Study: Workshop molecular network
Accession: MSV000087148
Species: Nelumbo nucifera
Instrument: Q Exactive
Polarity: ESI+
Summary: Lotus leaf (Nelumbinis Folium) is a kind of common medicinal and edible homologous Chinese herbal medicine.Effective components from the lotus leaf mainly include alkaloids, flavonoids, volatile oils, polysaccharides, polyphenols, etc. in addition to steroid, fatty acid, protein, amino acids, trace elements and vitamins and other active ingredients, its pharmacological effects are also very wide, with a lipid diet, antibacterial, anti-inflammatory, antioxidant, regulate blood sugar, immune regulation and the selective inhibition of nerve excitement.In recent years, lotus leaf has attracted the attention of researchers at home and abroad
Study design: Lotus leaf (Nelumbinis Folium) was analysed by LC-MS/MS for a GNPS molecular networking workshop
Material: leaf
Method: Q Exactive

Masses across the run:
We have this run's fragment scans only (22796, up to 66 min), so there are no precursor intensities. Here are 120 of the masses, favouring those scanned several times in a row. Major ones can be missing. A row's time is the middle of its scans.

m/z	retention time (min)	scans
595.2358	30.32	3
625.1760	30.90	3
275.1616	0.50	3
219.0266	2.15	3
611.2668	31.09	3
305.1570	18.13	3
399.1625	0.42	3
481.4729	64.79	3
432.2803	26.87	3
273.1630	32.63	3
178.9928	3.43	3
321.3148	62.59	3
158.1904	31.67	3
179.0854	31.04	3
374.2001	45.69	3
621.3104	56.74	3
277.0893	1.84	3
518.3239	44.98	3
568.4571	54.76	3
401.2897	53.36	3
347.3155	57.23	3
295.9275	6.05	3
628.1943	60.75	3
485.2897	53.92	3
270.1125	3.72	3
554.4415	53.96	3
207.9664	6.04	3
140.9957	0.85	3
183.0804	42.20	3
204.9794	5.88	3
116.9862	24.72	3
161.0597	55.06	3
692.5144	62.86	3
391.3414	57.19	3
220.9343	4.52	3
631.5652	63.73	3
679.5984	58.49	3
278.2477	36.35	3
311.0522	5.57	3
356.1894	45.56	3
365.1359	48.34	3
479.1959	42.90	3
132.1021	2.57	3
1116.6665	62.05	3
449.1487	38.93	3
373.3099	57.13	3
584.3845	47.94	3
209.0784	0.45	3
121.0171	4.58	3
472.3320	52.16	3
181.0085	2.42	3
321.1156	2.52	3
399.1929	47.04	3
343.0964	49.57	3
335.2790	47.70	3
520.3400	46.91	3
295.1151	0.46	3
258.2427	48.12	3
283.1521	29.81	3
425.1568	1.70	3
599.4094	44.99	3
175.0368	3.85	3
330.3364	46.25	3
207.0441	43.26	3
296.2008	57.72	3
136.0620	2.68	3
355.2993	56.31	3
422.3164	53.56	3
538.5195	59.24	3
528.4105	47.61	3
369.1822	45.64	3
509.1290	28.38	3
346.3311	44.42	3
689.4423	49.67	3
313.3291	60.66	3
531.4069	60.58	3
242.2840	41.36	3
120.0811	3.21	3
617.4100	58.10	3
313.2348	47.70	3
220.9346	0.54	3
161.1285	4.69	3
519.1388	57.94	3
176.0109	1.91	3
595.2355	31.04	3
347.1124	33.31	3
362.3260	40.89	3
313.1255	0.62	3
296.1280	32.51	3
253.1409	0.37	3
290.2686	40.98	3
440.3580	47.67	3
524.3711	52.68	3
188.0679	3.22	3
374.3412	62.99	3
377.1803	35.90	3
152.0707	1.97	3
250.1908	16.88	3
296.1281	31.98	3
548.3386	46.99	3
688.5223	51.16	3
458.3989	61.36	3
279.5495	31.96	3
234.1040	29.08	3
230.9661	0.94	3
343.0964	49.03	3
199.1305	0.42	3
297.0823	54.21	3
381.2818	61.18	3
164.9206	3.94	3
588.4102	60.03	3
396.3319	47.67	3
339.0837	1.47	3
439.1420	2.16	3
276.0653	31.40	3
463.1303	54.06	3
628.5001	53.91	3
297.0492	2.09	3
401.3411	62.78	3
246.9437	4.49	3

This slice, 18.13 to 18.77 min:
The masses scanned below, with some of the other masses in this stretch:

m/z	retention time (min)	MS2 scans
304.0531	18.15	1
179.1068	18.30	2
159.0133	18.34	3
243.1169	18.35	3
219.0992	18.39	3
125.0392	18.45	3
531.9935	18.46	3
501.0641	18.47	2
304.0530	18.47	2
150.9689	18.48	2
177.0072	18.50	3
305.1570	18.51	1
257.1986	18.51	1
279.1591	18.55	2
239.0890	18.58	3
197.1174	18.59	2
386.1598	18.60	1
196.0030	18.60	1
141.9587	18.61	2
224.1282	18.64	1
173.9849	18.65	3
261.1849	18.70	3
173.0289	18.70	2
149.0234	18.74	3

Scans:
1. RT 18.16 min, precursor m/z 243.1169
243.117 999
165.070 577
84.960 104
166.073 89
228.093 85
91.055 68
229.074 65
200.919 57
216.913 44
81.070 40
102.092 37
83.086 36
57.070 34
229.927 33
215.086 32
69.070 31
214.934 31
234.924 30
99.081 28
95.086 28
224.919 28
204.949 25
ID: Tentatively Triphenylmethanol, OC(c1ccccc1)(c1ccccc1)c1ccccc1 (C19H16O, [M+H-H2O]+). Confidence 0.56.
Ranked candidates: Triphenylmethanol, OC(c1ccccc1)(c1ccccc1)c1ccccc1 as [M+H-H2O]+: 56% | 9-phenyl-9H-fluorene, c1ccc(C2c3ccccc3-c3ccccc32)cc1 as [M+H]+: 3% | none of these: 41%
Peaks: 243.117 = precursor | 228.093 = C18H12+• | 215.086 = C17H11+ | 165.070 = C13H9+ | 91.055 = C7H7+

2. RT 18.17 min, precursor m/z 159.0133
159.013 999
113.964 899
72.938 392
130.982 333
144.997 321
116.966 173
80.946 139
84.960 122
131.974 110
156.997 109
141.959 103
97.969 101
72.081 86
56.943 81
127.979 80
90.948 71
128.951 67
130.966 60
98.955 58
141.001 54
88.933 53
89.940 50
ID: Reads as inorganic or metal-containing ion. Confidence 0.80.

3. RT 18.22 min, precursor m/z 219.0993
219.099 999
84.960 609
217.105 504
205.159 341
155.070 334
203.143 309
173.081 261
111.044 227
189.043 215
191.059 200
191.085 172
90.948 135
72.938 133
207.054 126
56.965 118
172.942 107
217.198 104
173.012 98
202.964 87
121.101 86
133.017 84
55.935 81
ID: C11H16NaO3+; most likely C11H16O3 as [M+Na]+. No structure assigned.

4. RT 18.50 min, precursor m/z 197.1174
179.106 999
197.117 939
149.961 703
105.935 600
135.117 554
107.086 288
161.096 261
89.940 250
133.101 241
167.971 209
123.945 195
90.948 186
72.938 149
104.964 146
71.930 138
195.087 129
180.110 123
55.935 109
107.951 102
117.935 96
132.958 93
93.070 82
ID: Tentatively Loliolide, CC1(C)CC(O)CC2(C)OC(=O)C=C12 (C11H16O3, [M+H]+).

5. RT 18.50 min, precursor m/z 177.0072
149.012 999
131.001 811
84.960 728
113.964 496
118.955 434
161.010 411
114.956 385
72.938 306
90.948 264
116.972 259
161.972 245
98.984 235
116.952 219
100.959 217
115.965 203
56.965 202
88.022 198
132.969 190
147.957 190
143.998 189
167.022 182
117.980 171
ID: Reads as inorganic or metal-containing ion. Confidence 0.65.

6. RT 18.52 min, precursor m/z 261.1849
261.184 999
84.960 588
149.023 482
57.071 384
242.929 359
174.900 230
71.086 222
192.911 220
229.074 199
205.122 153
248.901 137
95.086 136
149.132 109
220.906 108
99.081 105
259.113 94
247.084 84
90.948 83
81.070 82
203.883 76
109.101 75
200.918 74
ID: Ion formula probably C17H25O2+. This spectrum alone may not be enough to confirm it.

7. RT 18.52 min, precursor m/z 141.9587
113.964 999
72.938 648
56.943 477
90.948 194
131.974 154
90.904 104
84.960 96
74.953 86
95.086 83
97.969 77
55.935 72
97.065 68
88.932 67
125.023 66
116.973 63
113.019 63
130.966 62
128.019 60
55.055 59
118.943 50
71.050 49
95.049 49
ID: Reads as inorganic or metal-containing ion. Confidence 0.80.

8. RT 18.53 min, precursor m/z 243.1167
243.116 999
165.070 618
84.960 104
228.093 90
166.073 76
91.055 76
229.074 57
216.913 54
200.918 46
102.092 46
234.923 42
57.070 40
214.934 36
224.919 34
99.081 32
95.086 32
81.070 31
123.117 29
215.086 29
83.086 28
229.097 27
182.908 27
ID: Tentatively Triphenylmethanol, OC(c1ccccc1)(c1ccccc1)c1ccccc1 (C19H16O, [M+H-H2O]+). Confidence 0.56.
Ranked candidates: Triphenylmethanol, OC(c1ccccc1)(c1ccccc1)c1ccccc1 as [M+H-H2O]+: 56% | 9-phenyl-9H-fluorene, c1ccc(C2c3ccccc3-c3ccccc32)cc1 as [M+H]+: 3% | none of these: 41%
Peaks: 243.116 = precursor | 228.093 = C18H12+• | 215.086 = C17H11+ | 165.070 = C13H9+ | 91.055 = C7H7+

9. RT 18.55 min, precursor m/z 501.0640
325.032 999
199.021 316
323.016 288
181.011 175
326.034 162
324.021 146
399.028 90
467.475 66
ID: [M+Na]+ of C21H18O13; probably Quercetin-3-O-glucuronide, O=C(O)C1OC(Oc2c(-c3ccc(O)c(O)c3)oc3cc(O)cc(O)c3c2=O)C(O)C(O)C1O or a near isomer. Confidence 0.74. Likely class: Flavonoids.
Peaks: 325.032 = C15H10NaO7+ | 323.016 = C15H8NaO7+ | 199.021 = C6H8NaO6+ | 181.011 = C6H6NaO5+

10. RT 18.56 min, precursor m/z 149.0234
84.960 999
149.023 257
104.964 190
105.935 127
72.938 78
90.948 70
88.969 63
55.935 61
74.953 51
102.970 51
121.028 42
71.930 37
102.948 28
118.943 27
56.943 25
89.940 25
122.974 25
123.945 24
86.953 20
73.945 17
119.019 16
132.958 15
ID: Reads as inorganic or metal-containing ion. Confidence 0.80.

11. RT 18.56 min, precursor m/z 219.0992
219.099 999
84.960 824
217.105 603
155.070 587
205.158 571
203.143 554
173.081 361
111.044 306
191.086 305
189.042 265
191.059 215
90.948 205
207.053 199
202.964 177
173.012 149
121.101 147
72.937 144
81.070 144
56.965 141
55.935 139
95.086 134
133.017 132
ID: C11H16NaO3+; most likely C11H16O3 as [M+Na]+. No structure assigned.

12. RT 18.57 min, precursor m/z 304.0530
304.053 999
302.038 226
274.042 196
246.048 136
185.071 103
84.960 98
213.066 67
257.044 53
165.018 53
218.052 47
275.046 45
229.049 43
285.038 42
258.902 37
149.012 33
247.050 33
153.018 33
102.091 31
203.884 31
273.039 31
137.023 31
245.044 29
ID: Neutral losses: CH2O to 274.042, C3H2O3 to 218.052. By mass alone: 137.023 C7H5O3+, 102.091 C5H12NO+.

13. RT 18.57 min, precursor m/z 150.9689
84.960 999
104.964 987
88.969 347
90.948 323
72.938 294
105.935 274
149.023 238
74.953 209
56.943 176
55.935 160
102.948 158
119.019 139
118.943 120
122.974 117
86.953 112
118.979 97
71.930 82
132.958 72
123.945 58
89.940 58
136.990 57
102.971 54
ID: Reads as inorganic or metal-containing ion. Confidence 0.80.

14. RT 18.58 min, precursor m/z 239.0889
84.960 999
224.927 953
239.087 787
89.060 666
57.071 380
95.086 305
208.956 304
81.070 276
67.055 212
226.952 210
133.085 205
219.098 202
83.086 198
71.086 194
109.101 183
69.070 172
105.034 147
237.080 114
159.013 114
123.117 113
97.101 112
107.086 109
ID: By mass alone: 109.101 C8H13+, 107.086 C8H11+, 97.101 C7H13+, 95.086 C7H11+, 89.060 C4H9O2+, 83.086 C6H11+, 81.070 C6H9+, 71.086 C5H11+, 69.070 C5H9+, 67.055 C5H7+. Commonly read as 89.060 (polyethylene glycol unit), though other structures fit.

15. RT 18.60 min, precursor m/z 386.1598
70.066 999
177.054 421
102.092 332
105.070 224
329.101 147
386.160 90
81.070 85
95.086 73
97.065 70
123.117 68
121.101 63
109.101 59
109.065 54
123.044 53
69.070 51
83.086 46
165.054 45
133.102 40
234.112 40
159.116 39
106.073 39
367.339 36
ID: By mass alone: 123.117 C9H15+, 123.044 C7H7O2+, 121.101 C9H13+, 109.101 C8H13+, 109.065 C7H9O+, 105.070 C8H9+, 102.092 C5H12NO+, 97.065 C6H9O+, 95.086 C7H11+, 81.070 C6H9+, 69.070 C5H9+.

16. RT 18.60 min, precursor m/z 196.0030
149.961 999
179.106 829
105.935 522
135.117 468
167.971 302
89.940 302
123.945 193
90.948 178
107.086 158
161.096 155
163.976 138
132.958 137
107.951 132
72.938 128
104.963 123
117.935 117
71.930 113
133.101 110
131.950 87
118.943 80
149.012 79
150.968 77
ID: Reads as inorganic or metal-containing ion. Confidence 0.80.

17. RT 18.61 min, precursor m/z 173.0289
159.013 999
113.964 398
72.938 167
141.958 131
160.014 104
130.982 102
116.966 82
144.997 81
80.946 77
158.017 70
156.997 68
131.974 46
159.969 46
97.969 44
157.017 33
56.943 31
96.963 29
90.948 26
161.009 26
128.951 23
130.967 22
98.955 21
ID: Reads as inorganic or metal-containing ion. Confidence 0.80.

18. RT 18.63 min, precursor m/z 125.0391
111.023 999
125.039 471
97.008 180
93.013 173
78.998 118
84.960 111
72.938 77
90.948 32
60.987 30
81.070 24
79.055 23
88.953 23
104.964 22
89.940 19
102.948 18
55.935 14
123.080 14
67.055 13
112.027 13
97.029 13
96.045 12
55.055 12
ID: Neutral losses: C2H4 to 97.008, CH4O to 93.013, C2H6O to 78.998.

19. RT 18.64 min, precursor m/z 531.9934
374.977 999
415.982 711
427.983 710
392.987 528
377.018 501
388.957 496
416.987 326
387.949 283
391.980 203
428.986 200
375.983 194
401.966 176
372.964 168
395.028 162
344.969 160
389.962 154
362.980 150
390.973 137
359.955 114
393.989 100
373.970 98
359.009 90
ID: Reads as inorganic or metal-containing ion. Confidence 0.80.

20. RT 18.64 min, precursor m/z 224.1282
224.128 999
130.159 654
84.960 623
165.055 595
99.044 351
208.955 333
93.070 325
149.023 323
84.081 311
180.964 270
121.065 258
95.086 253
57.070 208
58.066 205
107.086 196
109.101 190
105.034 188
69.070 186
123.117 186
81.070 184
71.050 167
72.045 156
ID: Ion formula probably C12H18NO3+. Confidence 0.78.
Peaks: 224.128 = precursor | 165.055 = C9H9O3+ | 123.117 = C9H15+ | 121.065 = C8H9O+ | 109.101 = C8H13+ | 107.086 = C8H11+ | 105.034 = C7H5O+ | 99.044 = C5H7O2+ | 95.086 = C7H11+ | 93.070 = C7H9+ | 84.081 = C5H10N+ | 81.070 = C6H9+ | 72.045 = C3H6NO+ | 71.050 = C4H7O+ | 69.070 = C5H9+ | 58.066 = C3H8N+ | 57.070 = C4H9+

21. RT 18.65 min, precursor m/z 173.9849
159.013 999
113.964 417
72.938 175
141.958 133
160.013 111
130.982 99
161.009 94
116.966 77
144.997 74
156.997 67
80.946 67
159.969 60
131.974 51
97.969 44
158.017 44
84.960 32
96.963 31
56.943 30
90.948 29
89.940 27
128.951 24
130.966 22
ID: Reads as inorganic or metal-containing ion. Confidence 0.80.

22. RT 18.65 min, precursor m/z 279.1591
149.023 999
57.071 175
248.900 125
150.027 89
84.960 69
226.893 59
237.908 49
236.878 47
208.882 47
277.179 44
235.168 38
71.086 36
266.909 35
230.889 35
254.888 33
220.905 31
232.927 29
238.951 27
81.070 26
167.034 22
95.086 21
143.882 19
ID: C16H23O4+; most likely C16H22O4 as [M+H]+. No structure assigned. Confidence 0.85.
Ranked candidates for C16H22O4 [M+H]+: Octyl hydrogen phthalate, CCCCCCCCOC(=O)c1ccccc1C(=O)O: 11% | Diisobutyl phthalate, CC(C)COC(=O)c1ccccc1C(=O)OCC(C)C: 7% | MEHP, CCCCC(CC)COC(=O)c1ccccc1C(=O)O: 6% | Dibutyl phthalate, CCCCOC(=O)c1ccccc1C(=O)OCCCC: 5% | none of these: 71%
Peaks: 149.023 = C8H5O3+ | 57.071 = C4H9+

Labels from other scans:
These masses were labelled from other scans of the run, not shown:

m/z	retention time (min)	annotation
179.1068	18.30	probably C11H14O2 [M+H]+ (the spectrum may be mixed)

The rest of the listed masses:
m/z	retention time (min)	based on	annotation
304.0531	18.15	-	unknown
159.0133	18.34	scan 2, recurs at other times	probably an inorganic or metal-containing ion (perhaps background, or a peak's tail)
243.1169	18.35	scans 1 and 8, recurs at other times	tentatively Triphenylmethanol, C19H16O [M+H-H2O]+ (perhaps background, or a peak's tail)
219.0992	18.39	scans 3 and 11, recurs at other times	probably C11H16O3 [M+Na]+ (perhaps background, or a peak's tail)
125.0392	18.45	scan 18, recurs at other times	unknown (perhaps background, or a peak's tail)
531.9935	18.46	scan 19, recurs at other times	probably an inorganic or metal-containing ion (perhaps background, or a peak's tail)
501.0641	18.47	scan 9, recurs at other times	likely Quercetin-3-O-glucuronide or an isomer, C21H18O13 [M+Na]+ (perhaps background, or a peak's tail)
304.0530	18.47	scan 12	unknown
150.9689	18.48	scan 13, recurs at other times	probably an inorganic or metal-containing ion (perhaps background, or a peak's tail)
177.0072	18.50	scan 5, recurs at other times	probably an inorganic or metal-containing ion (perhaps background, or a peak's tail)
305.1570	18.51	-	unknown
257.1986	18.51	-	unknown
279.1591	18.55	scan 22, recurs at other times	probably C16H22O4 [M+H]+ (perhaps background, or a peak's tail)
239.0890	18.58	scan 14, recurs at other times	unknown (perhaps background, or a peak's tail)
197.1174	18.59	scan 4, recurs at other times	tentatively Loliolide, C11H16O3 [M+H]+ (perhaps background, or a peak's tail)
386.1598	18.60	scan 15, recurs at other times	unknown (perhaps background, or a peak's tail)
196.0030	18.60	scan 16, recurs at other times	probably an inorganic or metal-containing ion (perhaps background, or a peak's tail)
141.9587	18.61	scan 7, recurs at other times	probably an inorganic or metal-containing ion (perhaps background, or a peak's tail)
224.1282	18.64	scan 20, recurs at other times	tentatively C12H18NO3+ (perhaps background, or a peak's tail)
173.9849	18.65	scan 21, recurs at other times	probably an inorganic or metal-containing ion (perhaps background, or a peak's tail)
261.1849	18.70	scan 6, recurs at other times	tentatively C17H25O2+ (perhaps background, or a peak's tail)
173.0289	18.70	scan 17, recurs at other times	probably an inorganic or metal-containing ion (perhaps background, or a peak's tail)
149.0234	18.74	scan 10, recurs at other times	probably an inorganic or metal-containing ion (perhaps background, or a peak's tail)